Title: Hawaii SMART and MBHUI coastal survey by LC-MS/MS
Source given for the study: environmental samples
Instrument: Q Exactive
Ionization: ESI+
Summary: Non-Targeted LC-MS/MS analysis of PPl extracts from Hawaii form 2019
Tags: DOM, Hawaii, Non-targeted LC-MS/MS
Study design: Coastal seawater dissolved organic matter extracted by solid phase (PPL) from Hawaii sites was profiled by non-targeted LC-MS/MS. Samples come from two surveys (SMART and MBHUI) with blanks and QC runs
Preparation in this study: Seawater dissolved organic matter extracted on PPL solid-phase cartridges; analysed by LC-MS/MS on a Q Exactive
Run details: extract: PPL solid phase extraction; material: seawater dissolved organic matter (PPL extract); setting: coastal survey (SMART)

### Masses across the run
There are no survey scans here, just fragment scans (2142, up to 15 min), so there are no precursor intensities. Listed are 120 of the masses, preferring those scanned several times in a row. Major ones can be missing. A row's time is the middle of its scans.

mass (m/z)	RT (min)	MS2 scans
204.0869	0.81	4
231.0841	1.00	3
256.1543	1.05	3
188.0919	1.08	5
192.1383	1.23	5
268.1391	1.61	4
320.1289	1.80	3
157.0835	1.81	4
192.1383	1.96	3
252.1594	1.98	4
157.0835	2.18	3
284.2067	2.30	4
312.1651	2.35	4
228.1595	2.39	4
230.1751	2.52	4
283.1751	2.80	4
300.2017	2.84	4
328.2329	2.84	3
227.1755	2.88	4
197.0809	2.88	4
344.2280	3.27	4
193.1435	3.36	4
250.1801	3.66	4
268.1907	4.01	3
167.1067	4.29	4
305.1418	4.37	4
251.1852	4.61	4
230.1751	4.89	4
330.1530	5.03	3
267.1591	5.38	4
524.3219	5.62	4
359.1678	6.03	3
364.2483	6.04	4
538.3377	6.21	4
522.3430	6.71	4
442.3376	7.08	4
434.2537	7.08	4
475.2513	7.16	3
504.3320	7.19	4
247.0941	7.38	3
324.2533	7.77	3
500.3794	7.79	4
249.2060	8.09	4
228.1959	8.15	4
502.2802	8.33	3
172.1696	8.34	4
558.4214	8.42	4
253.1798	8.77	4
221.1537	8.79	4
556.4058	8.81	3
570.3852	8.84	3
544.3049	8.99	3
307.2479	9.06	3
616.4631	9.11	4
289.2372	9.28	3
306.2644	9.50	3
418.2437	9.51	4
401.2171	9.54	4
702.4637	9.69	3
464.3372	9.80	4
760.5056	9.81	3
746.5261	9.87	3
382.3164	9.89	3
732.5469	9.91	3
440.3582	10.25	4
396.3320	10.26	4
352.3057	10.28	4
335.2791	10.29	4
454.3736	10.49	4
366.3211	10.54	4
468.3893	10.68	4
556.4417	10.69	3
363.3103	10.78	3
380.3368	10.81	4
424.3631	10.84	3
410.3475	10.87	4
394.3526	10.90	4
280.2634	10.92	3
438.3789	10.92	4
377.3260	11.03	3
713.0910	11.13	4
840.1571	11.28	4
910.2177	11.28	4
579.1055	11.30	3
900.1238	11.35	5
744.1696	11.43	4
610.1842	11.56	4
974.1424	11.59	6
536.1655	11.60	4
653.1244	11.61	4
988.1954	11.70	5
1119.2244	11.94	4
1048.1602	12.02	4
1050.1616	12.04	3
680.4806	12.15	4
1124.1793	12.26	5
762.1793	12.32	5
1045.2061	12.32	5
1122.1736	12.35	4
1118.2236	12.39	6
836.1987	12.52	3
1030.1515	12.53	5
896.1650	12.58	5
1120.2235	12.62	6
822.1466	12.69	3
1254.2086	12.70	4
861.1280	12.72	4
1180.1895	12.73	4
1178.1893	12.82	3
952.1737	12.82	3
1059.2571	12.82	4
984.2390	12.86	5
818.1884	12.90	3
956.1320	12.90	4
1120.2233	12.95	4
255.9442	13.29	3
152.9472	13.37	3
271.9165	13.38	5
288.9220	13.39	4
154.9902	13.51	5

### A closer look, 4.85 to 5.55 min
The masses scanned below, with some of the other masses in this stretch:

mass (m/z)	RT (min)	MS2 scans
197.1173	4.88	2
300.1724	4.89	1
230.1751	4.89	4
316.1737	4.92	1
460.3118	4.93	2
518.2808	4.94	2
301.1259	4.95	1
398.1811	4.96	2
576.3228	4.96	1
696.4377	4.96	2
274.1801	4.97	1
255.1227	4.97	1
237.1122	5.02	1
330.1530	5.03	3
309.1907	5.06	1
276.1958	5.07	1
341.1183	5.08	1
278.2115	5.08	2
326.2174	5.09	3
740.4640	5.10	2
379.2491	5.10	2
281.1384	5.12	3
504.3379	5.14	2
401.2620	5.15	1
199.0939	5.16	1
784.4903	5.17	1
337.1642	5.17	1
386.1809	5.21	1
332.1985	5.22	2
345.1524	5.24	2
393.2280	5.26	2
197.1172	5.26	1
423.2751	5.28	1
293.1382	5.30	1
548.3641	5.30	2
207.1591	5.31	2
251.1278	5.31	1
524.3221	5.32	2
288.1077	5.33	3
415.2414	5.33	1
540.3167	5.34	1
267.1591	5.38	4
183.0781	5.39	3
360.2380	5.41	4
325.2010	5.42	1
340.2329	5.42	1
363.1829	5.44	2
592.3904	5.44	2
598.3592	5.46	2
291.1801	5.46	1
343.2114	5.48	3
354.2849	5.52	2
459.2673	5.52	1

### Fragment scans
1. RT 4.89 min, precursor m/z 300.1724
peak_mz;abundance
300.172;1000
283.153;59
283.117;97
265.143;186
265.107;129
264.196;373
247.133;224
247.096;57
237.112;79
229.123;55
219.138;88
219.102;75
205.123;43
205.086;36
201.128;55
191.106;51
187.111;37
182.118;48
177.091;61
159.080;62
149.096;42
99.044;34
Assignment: Best ion formula, uncertain: C16H27ClNO2+. Estimated probability 0.60.
Assigned peaks:
99.044 C5H7O2+
149.096 C10H13O+ (C6H14ClNO lost)
159.080 C11H11O+
182.118 C10H16NO2+ (C6H11Cl lost)
264.196 C16H26NO2+ (HCl lost)
300.172 C16H27ClNO2+ (precursor)

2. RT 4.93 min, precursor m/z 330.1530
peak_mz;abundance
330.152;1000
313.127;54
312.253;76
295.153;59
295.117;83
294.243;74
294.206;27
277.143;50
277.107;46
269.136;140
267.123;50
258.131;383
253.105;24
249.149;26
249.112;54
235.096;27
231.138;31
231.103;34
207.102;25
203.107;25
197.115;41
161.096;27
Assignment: Neutral losses: NH3 to 313.127, H2O + NH3 to 295.117. Small ions: 161.096 C11H13O+. Ranked ion formulas (unconfirmed): C19H24NO2S+, score 0.10.

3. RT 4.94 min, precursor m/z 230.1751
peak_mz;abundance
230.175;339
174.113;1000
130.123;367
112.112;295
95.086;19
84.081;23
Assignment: [M+H]+ of C12H23NO3, probably Icaridin, CCC(C)OC(=O)N1CCCCC1CCO. Estimated probability 0.81. Class: Piperidines.
Assigned peaks:
112.112 C7H14N+ (C5H10O3 lost)
130.123 C7H16NO+ (piece *N1CCCCC1CCO)
174.113 C8H16NO3+ (piece *OC(=O)N1CCCCC1CCO)
230.175 C12H24NO3+ (precursor)
Structure candidates for C12H23NO3 [M+H]+, most likely first:
81% Icaridin, CCC(C)OC(=O)N1CCCCC1CCO
19% other

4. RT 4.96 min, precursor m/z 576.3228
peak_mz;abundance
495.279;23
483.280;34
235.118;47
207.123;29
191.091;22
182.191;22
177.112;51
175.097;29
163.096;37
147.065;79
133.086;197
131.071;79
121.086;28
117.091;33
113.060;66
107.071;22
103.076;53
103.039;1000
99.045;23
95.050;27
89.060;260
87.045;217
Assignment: C24H50NO14+; most likely C24H46O14 as [M+NH4]+. No structure assigned. Estimated probability 0.83. Class: Carboxylic acids and derivatives.
Assigned peaks:
87.045 C4H7O2+
89.060 C4H9O2+
103.039 C4H7O3+
103.076 C5H11O2+
113.060 C6H9O2+
131.071 C6H11O3+
133.086 C6H13O3+
147.065 C6H11O4+
177.112 C8H17O4+
235.118 C10H19O6+
Structure candidates for C24H46O14 [M+NH4]+, most likely first:
27% COC(=O)CCOCCOCCOCCOCCOCCOCCOCCOCCOCCOCC(=O)O
14% O=CCOCCOCCOCCOCCOCCOCCOCCOCCOCCOCCOCC(=O)O
14% CC(=O)OCCOCCOCCOCCOCCOCCOCCOCCOCCOCCOCC(=O)O
4% COC(=O)COCCOCCOCCOCCOCCOCCOCCOCCOCCOCC(=O)OC
41% other

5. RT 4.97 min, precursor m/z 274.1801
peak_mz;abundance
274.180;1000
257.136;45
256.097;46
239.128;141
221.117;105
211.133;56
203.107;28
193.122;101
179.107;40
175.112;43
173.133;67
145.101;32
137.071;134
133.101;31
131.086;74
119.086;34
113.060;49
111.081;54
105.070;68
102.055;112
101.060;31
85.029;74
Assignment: Small ions: 173.133 C13H17+, 145.101 C11H13+, 133.101 C10H13+, 131.086 C10H11+, 119.086 C9H11+, 113.060 C6H9O2+, 111.081 C7H11O+, 105.070 C8H9+, 102.055 C4H8NO2+, 101.060 C5H9O2+, 85.029 C4H5O2+.

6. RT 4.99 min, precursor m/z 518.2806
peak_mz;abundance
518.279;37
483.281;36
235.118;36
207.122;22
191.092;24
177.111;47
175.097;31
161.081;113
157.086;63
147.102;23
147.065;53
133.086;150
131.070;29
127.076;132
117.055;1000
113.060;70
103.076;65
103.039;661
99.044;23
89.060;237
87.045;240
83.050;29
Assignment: Tentatively COC(=O)COCCOCCOCCOCCOCCOCCOCCOCCOCC(=O)O (C21H40O13, [M+NH4]+). Estimated probability 0.66. Class: Carboxylic acids and derivatives.
Assigned peaks:
87.045 C4H7O2+
89.060 C4H9O2+
103.039 C4H7O3+
103.076 C5H11O2+
113.060 C6H9O2+
117.055 C5H9O3+
127.076 C7H11O2+
133.086 C6H13O3+
147.065 C6H11O4+
157.086 C8H13O3+
161.081 C7H13O4+
177.111 C8H17O4+
518.279 C21H44NO13+ (precursor)
Structure candidates for C21H40O13 [M+NH4]+, most likely first:
66% COC(=O)COCCOCCOCCOCCOCCOCCOCCOCCOCC(=O)O
34% other

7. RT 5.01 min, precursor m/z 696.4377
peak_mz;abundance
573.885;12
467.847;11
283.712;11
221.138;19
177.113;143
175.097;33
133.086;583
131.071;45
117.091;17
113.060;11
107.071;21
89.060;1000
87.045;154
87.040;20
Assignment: [M+NH4]+ of C30H62O16, probably HO-PEG15-OH, OCCOCCOCCOCCOCCOCCOCCOCCOCCOCCOCCOCCOCCOCCOCCO. Estimated probability 0.89. Class: Organooxygen compounds.
Assigned peaks:
87.045 C4H7O2+
89.060 C4H9O2+ (piece *CCOCCO)
131.071 C6H11O3+
133.086 C6H13O3+ (piece *CCOCCOCCO)
177.113 C8H17O4+ (piece *CCOCCOCCOCCO)
Structure candidates for C30H62O16 [M+NH4]+, most likely first:
89% HO-PEG15-OH, OCCOCCOCCOCCOCCOCCOCCOCCOCCOCCOCCOCCOCCOCCOCCO
11% other

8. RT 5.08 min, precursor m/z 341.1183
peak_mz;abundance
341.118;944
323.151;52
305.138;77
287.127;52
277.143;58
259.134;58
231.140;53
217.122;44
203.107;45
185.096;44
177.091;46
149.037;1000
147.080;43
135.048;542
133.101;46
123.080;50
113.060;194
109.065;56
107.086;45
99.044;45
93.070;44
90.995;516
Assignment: Small ions: 123.080 C8H11O+, 113.060 C6H9O2+, 109.065 C7H9O+.

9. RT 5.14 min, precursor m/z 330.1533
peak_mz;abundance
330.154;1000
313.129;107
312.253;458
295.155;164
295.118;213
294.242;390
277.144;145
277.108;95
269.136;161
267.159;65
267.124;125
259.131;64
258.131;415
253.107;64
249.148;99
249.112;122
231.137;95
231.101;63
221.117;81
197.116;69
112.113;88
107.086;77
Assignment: Best ion formula, uncertain: C15H24NO7+. Another ion of the same compound would help confirm this.

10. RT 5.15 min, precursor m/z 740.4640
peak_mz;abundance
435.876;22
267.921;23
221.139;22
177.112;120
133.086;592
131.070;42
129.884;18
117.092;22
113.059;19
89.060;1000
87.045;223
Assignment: [M+NH4]+ of C32H66O17, probably HO-PEG16-OH, OCCOCCOCCOCCOCCOCCOCCOCCOCCOCCOCCOCCOCCOCCOCCOCCO. Estimated probability 0.84. Class: Organooxygen compounds.
Assigned peaks:
87.045 C4H7O2+
89.060 C4H9O2+ (piece *CCOCCO)
131.070 C6H11O3+
133.086 C6H13O3+ (piece *CCOCCOCCO)
177.112 C8H17O4+ (piece *CCOCCOCCOCCO)
Structure candidates for C32H66O17 [M+NH4]+, most likely first:
84% HO-PEG16-OH, OCCOCCOCCOCCOCCOCCOCCOCCOCCOCCOCCOCCOCCOCCOCCOCCO
16% other

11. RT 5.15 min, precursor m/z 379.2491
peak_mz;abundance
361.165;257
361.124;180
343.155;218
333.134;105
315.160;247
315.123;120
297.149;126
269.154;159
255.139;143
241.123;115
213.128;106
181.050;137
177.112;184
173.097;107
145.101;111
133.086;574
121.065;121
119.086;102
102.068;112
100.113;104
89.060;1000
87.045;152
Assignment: Best ion formula, uncertain: C22H35O5+. Estimated probability 0.76.
Assigned peaks:
87.045 C4H7O2+
119.086 C9H11+
121.065 C8H9O+
145.101 C11H13+
173.097 C12H13O+
181.050 C9H9O4+ (C13H26O lost)

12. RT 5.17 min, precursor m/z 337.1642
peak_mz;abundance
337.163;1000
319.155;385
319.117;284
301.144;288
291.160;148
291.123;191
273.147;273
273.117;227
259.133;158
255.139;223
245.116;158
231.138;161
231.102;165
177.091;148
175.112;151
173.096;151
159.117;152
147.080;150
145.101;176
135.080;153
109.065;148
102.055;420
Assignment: C18H25O6+; most likely C18H24O6 as [M+H]+. No structure assigned. Estimated probability 0.91.
Assigned peaks:
109.065 C7H9O+
135.080 C9H11O+
145.101 C11H13+ (C7H12O6 lost)
147.080 C10H11O+ (C8H14O5 lost)
159.117 C12H15+ (C6H10O6 lost)
173.096 C12H13O+ (C6H12O5 lost)
175.112 C12H15O+ (C6H10O5 lost)
177.091 C11H13O2+ (C7H12O4 lost)
231.102 C14H15O3+ (C4H10O3 lost)
231.138 C15H19O2+ (C3H6O4 lost)
255.139 C17H19O2+
259.133 C16H19O3+ (C2H6O3 lost)
291.123 C16H19O5+ (C2H6O lost)
291.160 C17H23O4+ (CH2O2 lost)
301.144 C18H21O4+ (2 H2O lost)
319.155 C18H23O5+ (H2O lost)
337.163 C18H25O6+ (precursor)

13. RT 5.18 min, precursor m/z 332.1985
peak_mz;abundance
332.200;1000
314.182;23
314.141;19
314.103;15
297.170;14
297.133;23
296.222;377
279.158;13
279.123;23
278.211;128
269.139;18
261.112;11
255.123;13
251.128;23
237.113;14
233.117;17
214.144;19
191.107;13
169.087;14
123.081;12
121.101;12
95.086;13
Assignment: Neutral losses: HCl to 296.222. Ranked ion formulas (unconfirmed): C17H31ClNO3+, score 0.13.

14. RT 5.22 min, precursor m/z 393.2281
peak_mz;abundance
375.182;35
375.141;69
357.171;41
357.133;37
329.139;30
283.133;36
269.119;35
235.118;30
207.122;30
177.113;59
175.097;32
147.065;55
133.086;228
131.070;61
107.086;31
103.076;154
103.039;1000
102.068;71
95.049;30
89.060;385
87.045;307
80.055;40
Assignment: Small ions: 147.065 C6H11O4+, 133.086 C6H13O3+, 131.070 C6H11O3+, 103.076 C5H11O2+, 103.039 C4H7O3+, 89.060 C4H9O2+, 87.045 C4H7O2+. Ranked ion formulas (unconfirmed): C22H33O6+, score 0.35.

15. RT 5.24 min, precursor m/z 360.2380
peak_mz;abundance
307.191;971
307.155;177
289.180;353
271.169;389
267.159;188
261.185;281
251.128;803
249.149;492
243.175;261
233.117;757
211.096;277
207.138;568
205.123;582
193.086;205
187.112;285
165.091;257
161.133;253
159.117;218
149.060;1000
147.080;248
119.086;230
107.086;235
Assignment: C18H34NO6+; most likely C18H30O6 as [M+NH4]+. No structure assigned. Estimated probability 0.90.
Assigned peaks:
107.086 C8H11+
119.086 C9H11+
147.080 C10H11O+
149.060 C9H9O2+
159.117 C12H15+
161.133 C12H17+
165.091 C10H13O2+
187.112 C13H15O+
193.086 C11H13O3+
243.175 C17H23O+
249.149 C15H21O3+
261.185 C17H25O2+
271.169 C18H23O2+
289.180 C18H25O3+
307.191 C18H27O4+ (2 H2O + NH3 lost)

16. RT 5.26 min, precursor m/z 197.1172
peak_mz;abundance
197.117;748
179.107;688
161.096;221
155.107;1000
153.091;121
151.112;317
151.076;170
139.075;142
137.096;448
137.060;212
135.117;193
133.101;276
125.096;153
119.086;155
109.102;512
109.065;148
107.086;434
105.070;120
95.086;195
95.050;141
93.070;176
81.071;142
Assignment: Tentatively Loliolide, CC1(C)CC(O)CC2(C)OC(=O)C=C12 (C11H16O3, [M+H]+). Estimated probability 0.54.
Assigned peaks:
81.071 C6H9+ (C5H8O3 lost)
93.070 C7H9+ (C4H8O3 lost)
95.050 C6H7O+ (C5H10O2 lost)
95.086 C7H11+ (C4H6O3 lost)
105.070 C8H9+ (C3H8O3 lost)
107.086 C8H11+ (C3H6O3 lost)
109.065 C7H9O+ (C4H8O2 lost)
109.102 C8H13+ (C3H4O3 lost)
119.086 C9H11+ (C2H6O3 lost)
125.096 C8H13O+ (C3H4O2 lost)
133.101 C10H13+ (CH2O2 + H2O lost)
135.117 C10H15+ (CH2O3 lost)
137.060 C8H9O2+ (C3H8O lost)
137.096 C9H13O+ (C2H4O2 lost)
139.075 C8H11O2+ (C3H6O lost)
151.076 C9H11O2+ (C2H6O lost)
151.112 C10H15O+ (CH2O2 lost)
153.091 C9H13O2+ (C2H4O lost)
155.107 C9H15O2+ (C2H2O lost)
161.096 C11H13O+ (2 H2O lost)
179.107 C11H15O2+ (H2O lost)
197.117 C11H17O3+ (precursor)
Structure candidates for C11H16O3 [M+H]+, most likely first:
54% Loliolide, CC1(C)CC(O)CC2(C)OC(=O)C=C12
3% 2-acetyl-4,4,6-trimethylcyclohexane-1,3-dione, CC(=O)C1C(=O)C(C)CC(C)(C)C1=O
43% other

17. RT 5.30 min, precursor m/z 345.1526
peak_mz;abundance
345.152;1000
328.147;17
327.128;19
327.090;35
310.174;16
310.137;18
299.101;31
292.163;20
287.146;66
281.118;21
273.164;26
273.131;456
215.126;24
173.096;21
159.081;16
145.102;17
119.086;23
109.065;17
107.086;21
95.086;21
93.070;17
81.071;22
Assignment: Best ion formula, uncertain: C14H26NaO8+. Estimated probability 0.53.
Assigned peaks:
81.071 C6H9+
95.086 C7H11+
107.086 C8H11+
119.086 C9H11+
173.096 C12H13O+
215.126 C9H20NaO4+ (C5H6O4 lost)
273.131 C11H22NaO6+ (C3H4O2 lost)
287.146 C12H24NaO6+ (C2H2O2 lost)
345.152 C14H26NaO8+ (precursor)

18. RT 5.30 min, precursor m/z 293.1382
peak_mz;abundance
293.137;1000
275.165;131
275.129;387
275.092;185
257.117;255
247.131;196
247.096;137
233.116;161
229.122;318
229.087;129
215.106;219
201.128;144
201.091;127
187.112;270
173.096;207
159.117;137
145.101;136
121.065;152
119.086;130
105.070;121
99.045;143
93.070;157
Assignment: Neutral losses: H2O to 275.129, 2 H2O to 257.117, C2H6O to 247.096, CH2O2 + H2O to 229.122. Small ions: 159.117 C12H15+, 145.101 C11H13+, 121.065 C8H9O+, 119.086 C9H11+, 105.070 C8H9+, 99.045 C5H7O2+, 93.070 C7H9+.

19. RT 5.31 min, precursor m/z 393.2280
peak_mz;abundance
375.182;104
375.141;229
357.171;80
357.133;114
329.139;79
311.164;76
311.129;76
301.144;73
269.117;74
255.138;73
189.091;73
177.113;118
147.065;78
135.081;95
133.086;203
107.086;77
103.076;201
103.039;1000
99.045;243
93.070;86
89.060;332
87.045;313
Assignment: Small ions: 135.081 C9H11O+, 133.086 C6H13O3+, 107.086 C8H11+, 103.076 C5H11O2+, 103.039 C4H7O3+, 99.045 C5H7O2+, 93.070 C7H9+, 89.060 C4H9O2+, 87.045 C4H7O2+. Ranked ion formulas (unconfirmed): C22H33O6+, score 0.37.

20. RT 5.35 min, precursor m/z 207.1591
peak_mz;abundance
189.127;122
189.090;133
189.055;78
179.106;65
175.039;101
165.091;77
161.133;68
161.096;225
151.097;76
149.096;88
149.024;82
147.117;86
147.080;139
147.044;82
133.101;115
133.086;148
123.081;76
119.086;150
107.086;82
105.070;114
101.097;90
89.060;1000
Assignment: Tentatively Triethylene glycol monobutyl ether, CCCCOCCOCCOCCO or a related isomer (C10H22O4, [M+H]+). Estimated probability 0.63. Class: Organooxygen compounds.
Assigned peaks:
89.060 C4H9O2+ (C6H14O2 lost)
101.097 C6H13O+ (C4H10O3 lost)
105.070 C8H9+
107.086 C8H11+
119.086 C9H11+
123.081 C8H11O+
133.086 C6H13O3+ (C4H10O lost)
151.097 C6H15O4+ (C4H8 lost)

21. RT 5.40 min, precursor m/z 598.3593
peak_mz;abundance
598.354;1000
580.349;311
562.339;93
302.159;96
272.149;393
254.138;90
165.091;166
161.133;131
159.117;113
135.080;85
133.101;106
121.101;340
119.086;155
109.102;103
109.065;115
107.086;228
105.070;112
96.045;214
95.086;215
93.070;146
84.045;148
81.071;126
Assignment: Neutral losses: H2O to 580.349, 2 H2O to 562.339. Ranked ion formulas (unconfirmed): C31H52NO10+, score 0.90. If C31H52NO10+: fragments: 580.349 C31H50NO9+, 562.339 C31H48NO8+, 302.159 C14H24NO6+, 272.149 C13H22NO5+, 165.091 C10H13O2+, 161.133 C12H17+, 159.117 C12H15+, 135.080 C9H11O+, 133.101 C10H13+, 121.101 C9H13+, 119.086 C9H11+, 109.102 C8H13+, 109.065 C7H9O+, 107.086 C8H11+, 105.070 C8H9+, 96.045 C5H6NO+, 95.086 C7H11+, 93.070 C7H9+, 84.045 C4H6NO+, 81.071 C6H9+.

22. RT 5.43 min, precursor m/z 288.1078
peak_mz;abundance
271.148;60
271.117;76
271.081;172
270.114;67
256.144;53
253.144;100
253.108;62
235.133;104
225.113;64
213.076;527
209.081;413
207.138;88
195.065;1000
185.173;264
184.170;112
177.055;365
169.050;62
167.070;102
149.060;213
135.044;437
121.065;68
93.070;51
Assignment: C12H18NO7+; most likely C12H14O7 as [M+NH4]+. No structure assigned. Estimated probability 0.75.
Assigned peaks:
93.070 C7H9+ (C5H9NO7 lost)
121.065 C8H9O+ (C4H9NO6 lost)
135.044 C8H7O2+ (C4H11NO5 lost)
149.060 C9H9O2+ (C3H9NO5 lost)
167.070 C9H11O3+ (C3H7NO4 lost)
169.050 C8H9O4+ (C4H9NO3 lost)
177.055 C10H9O3+
195.065 C10H11O4+ (C2H7NO3 lost)
209.081 C11H13O4+ (CH5NO3 lost)
213.076 C10H13O5+ (C2H5NO2 lost)
271.081 C12H15O7+ (NH3 lost)

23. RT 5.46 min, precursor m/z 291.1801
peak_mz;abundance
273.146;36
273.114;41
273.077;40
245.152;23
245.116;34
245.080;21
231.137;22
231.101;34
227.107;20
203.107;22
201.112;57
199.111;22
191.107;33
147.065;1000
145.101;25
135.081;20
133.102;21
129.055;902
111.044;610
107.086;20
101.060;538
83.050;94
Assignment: C14H27O6+; most likely C14H26O6 as [M+H]+. No structure assigned. Estimated probability 0.98. Class: Fatty Acyls.
Assigned peaks:
83.050 C5H7O+
101.060 C5H9O2+ (C9H18O4 lost)
111.044 C6H7O2+
129.055 C6H9O3+ (C8H18O3 lost)
147.065 C6H11O4+ (C8H16O2 lost)
201.112 C10H17O4+ (C4H10O2 lost)

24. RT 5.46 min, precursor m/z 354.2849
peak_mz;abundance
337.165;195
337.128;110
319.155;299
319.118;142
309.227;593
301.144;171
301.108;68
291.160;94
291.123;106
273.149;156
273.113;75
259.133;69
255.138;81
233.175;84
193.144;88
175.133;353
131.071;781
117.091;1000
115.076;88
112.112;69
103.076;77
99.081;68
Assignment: Best ion formula, uncertain: C17H40NO6+. Estimated probability 0.59.
Assigned peaks:
99.081 C6H11O+
103.076 C5H11O2+
115.076 C6H11O2+
117.091 C6H13O2+
131.071 C6H11O3+
175.133 C9H19O3+
193.144 C9H21O4+ (C8H19NO2 lost)
309.227 C15H33O6+ (C2H7N lost)

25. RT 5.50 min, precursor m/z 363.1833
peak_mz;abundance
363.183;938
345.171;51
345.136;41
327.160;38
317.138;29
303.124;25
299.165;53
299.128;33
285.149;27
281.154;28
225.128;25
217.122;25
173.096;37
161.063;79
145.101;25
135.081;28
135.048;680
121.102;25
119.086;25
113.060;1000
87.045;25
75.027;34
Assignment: Small ions: 113.060 C6H9O2+. Ranked ion formulas (unconfirmed): C17H31O6S+, score 0.32.

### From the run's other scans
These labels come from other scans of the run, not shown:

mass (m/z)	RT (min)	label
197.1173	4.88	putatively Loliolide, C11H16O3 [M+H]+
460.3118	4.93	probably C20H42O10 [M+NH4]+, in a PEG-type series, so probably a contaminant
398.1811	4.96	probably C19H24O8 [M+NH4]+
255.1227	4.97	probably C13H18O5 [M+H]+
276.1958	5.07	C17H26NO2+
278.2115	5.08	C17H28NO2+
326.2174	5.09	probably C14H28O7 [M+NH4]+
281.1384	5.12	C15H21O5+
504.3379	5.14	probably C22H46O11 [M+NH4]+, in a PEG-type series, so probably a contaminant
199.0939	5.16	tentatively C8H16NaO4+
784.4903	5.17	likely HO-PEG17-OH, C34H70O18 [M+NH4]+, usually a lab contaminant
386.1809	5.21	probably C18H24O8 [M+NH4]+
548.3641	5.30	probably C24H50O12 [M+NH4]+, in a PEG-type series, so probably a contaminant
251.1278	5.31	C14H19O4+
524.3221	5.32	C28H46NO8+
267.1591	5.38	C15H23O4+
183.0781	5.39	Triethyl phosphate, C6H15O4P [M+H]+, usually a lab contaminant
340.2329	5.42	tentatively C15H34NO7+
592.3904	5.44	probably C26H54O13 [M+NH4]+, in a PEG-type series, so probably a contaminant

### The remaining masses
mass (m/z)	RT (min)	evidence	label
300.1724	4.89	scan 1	tentatively C16H27ClNO2+
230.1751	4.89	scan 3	likely Icaridin, C12H23NO3 [M+H]+
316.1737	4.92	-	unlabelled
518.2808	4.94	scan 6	tentatively COC(=O)COCCOCCOCCOCCOCCOCCOCCOCCOCC(=O)O, C21H40O13 [M+NH4]+, usually a lab contaminant
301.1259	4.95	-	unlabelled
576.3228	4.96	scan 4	probably C24H46O14 [M+NH4]+
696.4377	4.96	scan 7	likely HO-PEG15-OH, C30H62O16 [M+NH4]+, usually a lab contaminant
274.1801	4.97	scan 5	unlabelled
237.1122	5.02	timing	probably [M+H-H2O]+ of the molecule that gives 255.1227 (C13H18O5)
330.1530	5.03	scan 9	tentatively C15H24NO7+
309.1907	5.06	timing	probably [M+H]+ of the molecule that gives 326.2174 (C14H28O7)
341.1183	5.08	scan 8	unlabelled
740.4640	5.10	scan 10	likely HO-PEG16-OH, C32H66O17 [M+NH4]+, usually a lab contaminant
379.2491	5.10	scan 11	tentatively C22H35O5+
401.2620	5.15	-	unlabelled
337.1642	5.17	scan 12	probably C18H24O6 [M+H]+
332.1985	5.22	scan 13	unlabelled
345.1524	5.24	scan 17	tentatively C14H26NaO8+
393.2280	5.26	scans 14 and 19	unlabelled
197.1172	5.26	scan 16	tentatively Loliolide, C11H16O3 [M+H]+
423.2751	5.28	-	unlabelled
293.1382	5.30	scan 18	unlabelled
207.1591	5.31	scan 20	tentatively Triethylene glycol monobutyl ether or an isomer, C10H22O4 [M+H]+, usually a lab contaminant
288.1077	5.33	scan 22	probably C12H14O7 [M+NH4]+
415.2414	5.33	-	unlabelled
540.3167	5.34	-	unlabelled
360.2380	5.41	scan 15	probably C18H30O6 [M+NH4]+
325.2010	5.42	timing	probably [M+H-H2O]+ of the molecule that gives 360.2380 (C18H30O6)
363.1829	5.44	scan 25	unlabelled
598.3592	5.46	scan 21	unlabelled
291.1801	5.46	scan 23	probably C14H26O6 [M+H]+
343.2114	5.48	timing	probably [M+H]+ of the molecule that gives 360.2380 (C18H30O6)
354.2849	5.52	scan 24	tentatively C17H40NO6+
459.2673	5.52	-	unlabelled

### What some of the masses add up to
- At 4.97 min, 2 masses probably come from one molecule, C13H18O5: 255.1227 [M+H]+ and 237.1122 [M+H-H2O]+.
- At 5.09 min, 2 masses probably come from one molecule, C14H28O7: 326.2174 [M+NH4]+ and 309.1907 [M+H]+.
- At 5.41 min, 3 masses probably come from one molecule, C18H30O6: 360.2380 [M+NH4]+, 343.2114 [M+H]+ and 325.2010 [M+H-H2O]+.